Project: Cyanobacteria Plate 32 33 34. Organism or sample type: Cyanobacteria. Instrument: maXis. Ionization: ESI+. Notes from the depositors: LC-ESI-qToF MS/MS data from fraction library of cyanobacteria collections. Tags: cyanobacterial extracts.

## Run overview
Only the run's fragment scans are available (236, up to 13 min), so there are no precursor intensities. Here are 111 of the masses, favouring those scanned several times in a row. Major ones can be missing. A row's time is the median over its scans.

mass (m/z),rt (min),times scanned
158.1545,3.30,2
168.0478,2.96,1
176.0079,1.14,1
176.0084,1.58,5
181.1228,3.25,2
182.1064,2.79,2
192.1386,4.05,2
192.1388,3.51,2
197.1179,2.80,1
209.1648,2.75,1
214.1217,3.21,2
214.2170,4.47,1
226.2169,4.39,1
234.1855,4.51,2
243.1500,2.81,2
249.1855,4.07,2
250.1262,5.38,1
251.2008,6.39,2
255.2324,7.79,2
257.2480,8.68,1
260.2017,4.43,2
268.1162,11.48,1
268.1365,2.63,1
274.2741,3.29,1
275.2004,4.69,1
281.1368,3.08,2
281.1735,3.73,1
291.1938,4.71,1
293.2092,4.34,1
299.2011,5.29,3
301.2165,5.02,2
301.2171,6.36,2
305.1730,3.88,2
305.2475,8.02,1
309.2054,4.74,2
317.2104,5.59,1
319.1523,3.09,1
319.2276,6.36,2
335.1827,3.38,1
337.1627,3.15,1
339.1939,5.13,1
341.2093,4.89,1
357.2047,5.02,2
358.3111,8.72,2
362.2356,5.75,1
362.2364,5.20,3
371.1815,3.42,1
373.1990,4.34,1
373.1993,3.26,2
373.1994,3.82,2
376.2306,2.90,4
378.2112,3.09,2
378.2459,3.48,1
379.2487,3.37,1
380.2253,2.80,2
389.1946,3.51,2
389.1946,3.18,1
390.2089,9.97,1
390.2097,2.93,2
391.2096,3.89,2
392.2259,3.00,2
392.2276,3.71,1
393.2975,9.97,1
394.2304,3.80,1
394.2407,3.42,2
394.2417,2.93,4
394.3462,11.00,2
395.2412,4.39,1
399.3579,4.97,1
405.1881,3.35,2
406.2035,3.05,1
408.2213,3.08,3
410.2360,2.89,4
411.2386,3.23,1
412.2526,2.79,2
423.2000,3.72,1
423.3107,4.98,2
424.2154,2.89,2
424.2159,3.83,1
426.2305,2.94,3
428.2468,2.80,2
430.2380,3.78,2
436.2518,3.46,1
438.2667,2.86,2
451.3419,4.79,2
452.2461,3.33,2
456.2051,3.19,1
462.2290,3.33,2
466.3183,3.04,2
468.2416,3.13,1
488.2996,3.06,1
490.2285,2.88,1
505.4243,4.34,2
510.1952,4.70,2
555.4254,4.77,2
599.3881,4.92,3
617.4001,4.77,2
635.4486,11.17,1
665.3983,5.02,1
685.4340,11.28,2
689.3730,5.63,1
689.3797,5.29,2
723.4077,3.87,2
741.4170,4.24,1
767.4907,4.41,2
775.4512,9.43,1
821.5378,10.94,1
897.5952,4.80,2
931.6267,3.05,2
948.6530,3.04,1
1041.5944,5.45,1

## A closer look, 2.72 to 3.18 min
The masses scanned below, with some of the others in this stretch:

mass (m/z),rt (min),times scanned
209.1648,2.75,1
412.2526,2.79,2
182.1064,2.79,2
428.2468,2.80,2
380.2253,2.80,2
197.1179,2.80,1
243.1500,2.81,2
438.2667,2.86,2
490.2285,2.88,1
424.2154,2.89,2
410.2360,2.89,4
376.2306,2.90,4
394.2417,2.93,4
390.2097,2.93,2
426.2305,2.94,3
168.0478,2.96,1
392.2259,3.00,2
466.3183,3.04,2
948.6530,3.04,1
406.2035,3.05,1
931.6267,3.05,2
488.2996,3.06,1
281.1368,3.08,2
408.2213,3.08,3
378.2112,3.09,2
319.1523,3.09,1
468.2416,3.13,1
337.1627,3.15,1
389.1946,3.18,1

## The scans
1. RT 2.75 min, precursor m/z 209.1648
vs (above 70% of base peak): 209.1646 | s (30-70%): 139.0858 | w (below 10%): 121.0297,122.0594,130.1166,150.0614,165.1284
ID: Likely formula C12H20N2O ([M+H]+, ion C12H21N2O+).
Peak assignments: 209.1646 C12H21N2O+ precursor | 165.1284 C11H17O+ | 139.0858 C7H11N2O+ | 122.0594 C7H8NO+

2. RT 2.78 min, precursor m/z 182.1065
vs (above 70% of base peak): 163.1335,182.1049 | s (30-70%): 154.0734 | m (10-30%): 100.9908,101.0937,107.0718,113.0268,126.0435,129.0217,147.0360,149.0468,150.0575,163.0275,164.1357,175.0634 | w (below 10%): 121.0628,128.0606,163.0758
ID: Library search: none. No confident formula. Precursor loses C4H8 to 126.0435.

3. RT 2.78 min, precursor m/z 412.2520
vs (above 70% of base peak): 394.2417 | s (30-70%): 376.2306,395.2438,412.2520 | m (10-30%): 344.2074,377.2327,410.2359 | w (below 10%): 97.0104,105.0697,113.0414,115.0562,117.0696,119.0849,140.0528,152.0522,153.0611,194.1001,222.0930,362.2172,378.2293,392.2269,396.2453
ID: Ion formula C22H38NO4S+; adduct and structure open.
Peak assignments: 412.2520 C22H38NO4S+ precursor | 394.2417 C22H36NO3S+ | 376.2306 C22H34NO2S+ | 222.0930 C12H16NOS+ | 194.1001 C11H16NS+ | 152.0522 C8H10NS+ | 140.0528 C7H10NS+ | 119.0849 C9H11+ | 117.0696 C9H9+ | 113.0414 C6H9S+ | 105.0697 C8H9+ | 97.0104 C5H5S+

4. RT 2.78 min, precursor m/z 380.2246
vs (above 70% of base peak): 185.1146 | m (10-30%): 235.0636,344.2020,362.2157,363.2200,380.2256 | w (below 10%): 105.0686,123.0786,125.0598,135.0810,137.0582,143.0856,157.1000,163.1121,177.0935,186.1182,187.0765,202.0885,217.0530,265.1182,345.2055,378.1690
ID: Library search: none. No confident formula. Precursor loses 2 H2O to 344.2020. Fragments with one fitting formula: 163.1121 C11H15O+, 143.0856 C11H11+.

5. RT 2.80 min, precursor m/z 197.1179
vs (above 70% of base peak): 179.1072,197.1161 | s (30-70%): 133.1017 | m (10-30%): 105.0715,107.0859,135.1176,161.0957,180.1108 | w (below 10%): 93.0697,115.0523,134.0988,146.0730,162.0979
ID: Likely Loliolide, CC1(C)CC(O)CC2(C)OC(=O)C=C12 (C11H16O3, [M+H]+). Likely class: Benzofurans.
Peak assignments: 197.1161 C11H17O3+ precursor | 179.1072 C11H15O2+ | 161.0957 C11H13O+ | 146.0730 C10H10O+• | 135.1176 C10H15+ | 133.1017 C10H13+ | 107.0859 C8H11+ | 93.0697 C7H9+
Chance of each structure for C11H16O3 [M+H]+: Loliolide, CC1(C)CC(O)CC2(C)OC(=O)C=C12: 82% | something else: 18%

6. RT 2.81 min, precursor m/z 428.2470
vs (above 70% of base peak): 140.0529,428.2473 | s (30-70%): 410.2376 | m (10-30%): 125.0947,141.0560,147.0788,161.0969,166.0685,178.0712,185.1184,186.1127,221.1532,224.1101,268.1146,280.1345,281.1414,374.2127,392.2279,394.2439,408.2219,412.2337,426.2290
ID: Ion formula probably C22H38NO5S+.
Peak assignments: 428.2473 C22H38NO5S+ precursor | 410.2376 C22H36NO4S+ | 392.2279 C22H34NO3S+ | 374.2127 C22H32NO2S+ | 281.1414 C12H25O5S+ | 224.1101 C12H18NOS+ | 221.1532 C14H21O2+ | 186.1127 C9H16NO3+ | 185.1184 C10H17O3+ | 178.0712 C6H12NO5+ | 166.0685 C9H12NS+ | 161.0969 C11H13O+ | 140.0529 C7H10NS+

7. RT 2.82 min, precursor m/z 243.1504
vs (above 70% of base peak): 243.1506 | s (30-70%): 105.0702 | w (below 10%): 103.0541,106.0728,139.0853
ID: Likely formula C15H18N2O ([M+H]+, ion C15H19N2O+).
Peak assignments: 243.1506 C15H19N2O+ precursor | 105.0702 C8H9+ | 103.0541 C8H7+

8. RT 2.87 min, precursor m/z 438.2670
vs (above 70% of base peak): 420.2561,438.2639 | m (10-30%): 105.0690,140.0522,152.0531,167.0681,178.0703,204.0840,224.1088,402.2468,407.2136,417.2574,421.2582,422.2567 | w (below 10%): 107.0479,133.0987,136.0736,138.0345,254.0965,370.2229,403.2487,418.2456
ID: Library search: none. No confident formula. Precursor loses H2O to 420.2561, 2 H2O to 402.2468.

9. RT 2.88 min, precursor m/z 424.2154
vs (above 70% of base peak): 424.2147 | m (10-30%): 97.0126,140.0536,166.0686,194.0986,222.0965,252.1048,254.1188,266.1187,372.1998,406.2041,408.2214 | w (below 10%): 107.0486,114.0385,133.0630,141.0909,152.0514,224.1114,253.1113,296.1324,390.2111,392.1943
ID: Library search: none. Formula candidates: C22H34NO5S+, score 0.70. If right, neutral C22H33NO5S, [M+H]+. Assuming C22H34NO5S+: peaks explained: 406.2041 C22H32NO4S+, 296.1324 C15H22NO3S+, 253.1113 C10H21O5S+, 252.1048 C13H18NO2S+, 224.1114 C12H18NOS+, 194.0986 C11H16NS+, 166.0686 C9H12NS+, 141.0909 C8H13O2+, 140.0536 C7H10NS+, 107.0486 C7H7O+. Precursor loses H2O to 406.2041.

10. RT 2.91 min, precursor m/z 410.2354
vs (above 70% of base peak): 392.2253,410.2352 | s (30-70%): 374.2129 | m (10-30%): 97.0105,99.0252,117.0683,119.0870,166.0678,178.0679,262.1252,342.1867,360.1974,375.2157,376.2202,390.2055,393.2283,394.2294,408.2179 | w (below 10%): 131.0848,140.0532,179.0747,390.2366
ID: Likely formula C22H35NO4S ([M+H]+, ion C22H36NO4S+).
Peak assignments: 410.2352 C22H36NO4S+ precursor | 392.2253 C22H34NO3S+ | 374.2129 C22H32NO2S+ | 360.1974 C21H30NO2S+ | 342.1867 C21H28NOS+ | 262.1252 C15H20NOS+ | 179.0747 C7H15O3S+ | 178.0679 C10H12NS+ | 166.0678 C9H12NS+ | 140.0532 C7H10NS+ | 131.0848 C10H11+ | 99.0252 C5H7S+ | 97.0105 C5H5S+

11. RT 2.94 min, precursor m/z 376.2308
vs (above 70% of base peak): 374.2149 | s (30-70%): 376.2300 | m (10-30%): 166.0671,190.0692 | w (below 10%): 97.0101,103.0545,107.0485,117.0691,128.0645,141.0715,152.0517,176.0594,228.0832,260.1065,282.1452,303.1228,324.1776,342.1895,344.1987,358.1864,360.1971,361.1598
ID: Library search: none. Formula candidates: C22H34NO2S+, score 0.27. Fragments with one fitting formula: 117.0691 C9H9+, 103.0545 C8H7+.

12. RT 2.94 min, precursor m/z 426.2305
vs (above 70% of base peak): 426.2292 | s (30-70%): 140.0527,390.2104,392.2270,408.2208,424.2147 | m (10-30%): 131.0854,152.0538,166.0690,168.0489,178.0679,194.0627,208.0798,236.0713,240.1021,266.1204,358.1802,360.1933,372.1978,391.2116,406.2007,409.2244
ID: Ion formula probably C22H36NO5S+. This scan alone may not settle the call.
Peak assignments: 426.2292 C22H36NO5S+ precursor | 408.2208 C22H34NO4S+ | 390.2104 C22H32NO3S+ | 372.1978 C22H30NO2S+ | 358.1802 C18H30O5S+• | 266.1204 C14H20NO2S+ | 208.0798 C11H14NOS+ | 194.0627 C10H12NOS+ | 178.0679 C10H12NS+ | 166.0690 C9H12NS+ | 152.0538 C8H10NS+ | 140.0527 C7H10NS+ | 131.0854 C10H11+

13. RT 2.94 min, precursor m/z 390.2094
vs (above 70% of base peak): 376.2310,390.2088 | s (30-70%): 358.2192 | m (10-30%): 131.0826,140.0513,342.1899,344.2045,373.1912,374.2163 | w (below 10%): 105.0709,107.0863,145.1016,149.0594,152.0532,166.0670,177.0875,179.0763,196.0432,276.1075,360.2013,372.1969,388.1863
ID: Ion formula probably C22H32NO3S+. This scan alone may not settle the call.

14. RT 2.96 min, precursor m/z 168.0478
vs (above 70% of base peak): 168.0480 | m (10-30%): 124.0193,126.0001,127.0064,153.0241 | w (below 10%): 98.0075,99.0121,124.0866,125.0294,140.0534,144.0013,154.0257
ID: Ion formula probably C8H10NOS+. Possibly formed in the source.
Peak assignments: 168.0480 C8H10NOS+ precursor | 153.0241 C7H7NOS+• | 140.0534 C7H10NS+ | 126.0001 C5H4NOS+ | 125.0294 C6H7NS+•

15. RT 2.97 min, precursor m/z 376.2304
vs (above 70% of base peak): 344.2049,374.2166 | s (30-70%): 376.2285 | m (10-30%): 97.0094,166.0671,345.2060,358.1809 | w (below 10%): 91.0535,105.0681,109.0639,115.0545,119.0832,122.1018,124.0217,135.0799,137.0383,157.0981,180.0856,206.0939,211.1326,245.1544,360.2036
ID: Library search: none. Formula candidates: C16H35NNaO7+, score 0.76. If right, neutral C16H35NO7, [M+Na]+. Assuming C16H35NNaO7+: fragment formulas: 344.2049 C15H31NNaO6+, 180.0856 C6H14NO5+, 135.0799 C9H11O+, 115.0545 C9H7+, 109.0639 C7H9O+, 91.0535 C7H7+. Precursor loses CH4O to 344.2049.

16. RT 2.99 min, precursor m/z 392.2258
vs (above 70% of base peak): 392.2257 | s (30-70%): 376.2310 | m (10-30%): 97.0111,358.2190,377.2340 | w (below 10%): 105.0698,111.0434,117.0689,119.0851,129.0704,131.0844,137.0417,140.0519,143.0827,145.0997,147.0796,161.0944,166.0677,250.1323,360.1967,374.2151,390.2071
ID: Ion formula probably C22H34NO3S+.

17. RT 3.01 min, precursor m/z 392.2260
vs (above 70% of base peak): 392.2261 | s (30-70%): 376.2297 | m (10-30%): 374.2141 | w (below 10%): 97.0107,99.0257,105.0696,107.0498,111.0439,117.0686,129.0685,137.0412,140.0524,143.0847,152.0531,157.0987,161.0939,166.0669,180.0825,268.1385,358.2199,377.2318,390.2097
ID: Ion formula probably C22H34NO3S+.

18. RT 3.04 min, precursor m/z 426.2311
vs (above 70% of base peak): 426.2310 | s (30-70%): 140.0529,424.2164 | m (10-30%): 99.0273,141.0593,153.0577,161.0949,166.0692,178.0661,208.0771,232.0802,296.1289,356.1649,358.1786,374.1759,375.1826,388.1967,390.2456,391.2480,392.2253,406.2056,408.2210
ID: Ion formula probably C22H36NO5S+. This scan alone may not settle the call.
Peak assignments: 426.2310 C22H36NO5S+ precursor | 408.2210 C22H34NO4S+ | 374.1759 C21H28NO3S+ | 358.1786 C18H30O5S+• | 356.1649 C18H28O5S+• | 232.0802 C13H14NOS+ | 166.0692 C9H12NS+ | 161.0949 C11H13O+ | 153.0577 C5H13O3S+ | 140.0529 C7H10NS+ | 99.0273 C5H7S+

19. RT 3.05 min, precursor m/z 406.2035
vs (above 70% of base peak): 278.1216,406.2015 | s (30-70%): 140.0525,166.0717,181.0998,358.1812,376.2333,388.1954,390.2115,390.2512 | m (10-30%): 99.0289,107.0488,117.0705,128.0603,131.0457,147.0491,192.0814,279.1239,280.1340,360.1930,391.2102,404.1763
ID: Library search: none. No confident formula. Fragments with one fitting formula: 117.0705 C9H9+.

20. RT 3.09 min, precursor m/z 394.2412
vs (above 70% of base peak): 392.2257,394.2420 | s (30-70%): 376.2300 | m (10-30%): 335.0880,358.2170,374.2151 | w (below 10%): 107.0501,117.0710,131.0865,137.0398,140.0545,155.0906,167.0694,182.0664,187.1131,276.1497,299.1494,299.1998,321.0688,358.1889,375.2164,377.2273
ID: Ion formula probably C22H36NO3S+. This scan alone may not settle the call.

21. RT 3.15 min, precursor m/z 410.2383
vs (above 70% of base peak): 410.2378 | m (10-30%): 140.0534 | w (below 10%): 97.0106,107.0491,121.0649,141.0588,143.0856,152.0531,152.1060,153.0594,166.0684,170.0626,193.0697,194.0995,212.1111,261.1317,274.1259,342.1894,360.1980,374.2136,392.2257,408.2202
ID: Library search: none. Formula candidates: C22H36NO4S+, score 0.21. Precursor loses H2O to 392.2257. Fragments with one fitting formula: 143.0856 C11H11+.

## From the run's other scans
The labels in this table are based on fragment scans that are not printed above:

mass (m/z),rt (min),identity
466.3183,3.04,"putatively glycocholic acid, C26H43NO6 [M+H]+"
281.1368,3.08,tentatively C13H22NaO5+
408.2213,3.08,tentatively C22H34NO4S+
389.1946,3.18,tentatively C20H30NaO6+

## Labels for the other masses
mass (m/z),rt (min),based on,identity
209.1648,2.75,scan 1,probably C12H20N2O [M+H]+
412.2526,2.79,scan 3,C22H38NO4S+
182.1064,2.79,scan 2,not assigned
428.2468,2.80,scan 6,tentatively C22H38NO5S+
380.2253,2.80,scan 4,not assigned
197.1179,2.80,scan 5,"likely Loliolide, C11H16O3 [M+H]+"
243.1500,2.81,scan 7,probably C15H18N2O [M+H]+
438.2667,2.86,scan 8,not assigned
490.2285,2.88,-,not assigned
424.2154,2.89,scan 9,not assigned
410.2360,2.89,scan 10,probably C22H35NO4S [M+H]+
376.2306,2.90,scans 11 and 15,not assigned
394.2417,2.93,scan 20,tentatively C22H36NO3S+
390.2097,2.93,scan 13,tentatively C22H32NO3S+
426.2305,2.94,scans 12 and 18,tentatively C22H36NO5S+
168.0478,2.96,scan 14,tentatively C8H10NOS+
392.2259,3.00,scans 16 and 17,tentatively C22H34NO3S+
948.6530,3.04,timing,probably [2M+NH4]+ of the molecule that gives 466.3183 (putatively glycocholic acid)
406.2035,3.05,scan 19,not assigned
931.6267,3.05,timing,probably [2M+H]+ of the molecule that gives 466.3183 (putatively glycocholic acid)
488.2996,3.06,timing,probably [M+Na]+ of the molecule that gives 466.3183 (putatively glycocholic acid)
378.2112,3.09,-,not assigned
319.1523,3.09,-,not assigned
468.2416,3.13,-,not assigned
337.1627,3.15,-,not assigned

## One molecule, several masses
- At 3.04 min, 4 masses probably come from one molecule, putatively glycocholic acid (C26H43NO6): 466.3183 [M+H]+, 488.2996 [M+Na]+, 931.6267 [2M+H]+ and 948.6530 [2M+NH4]+.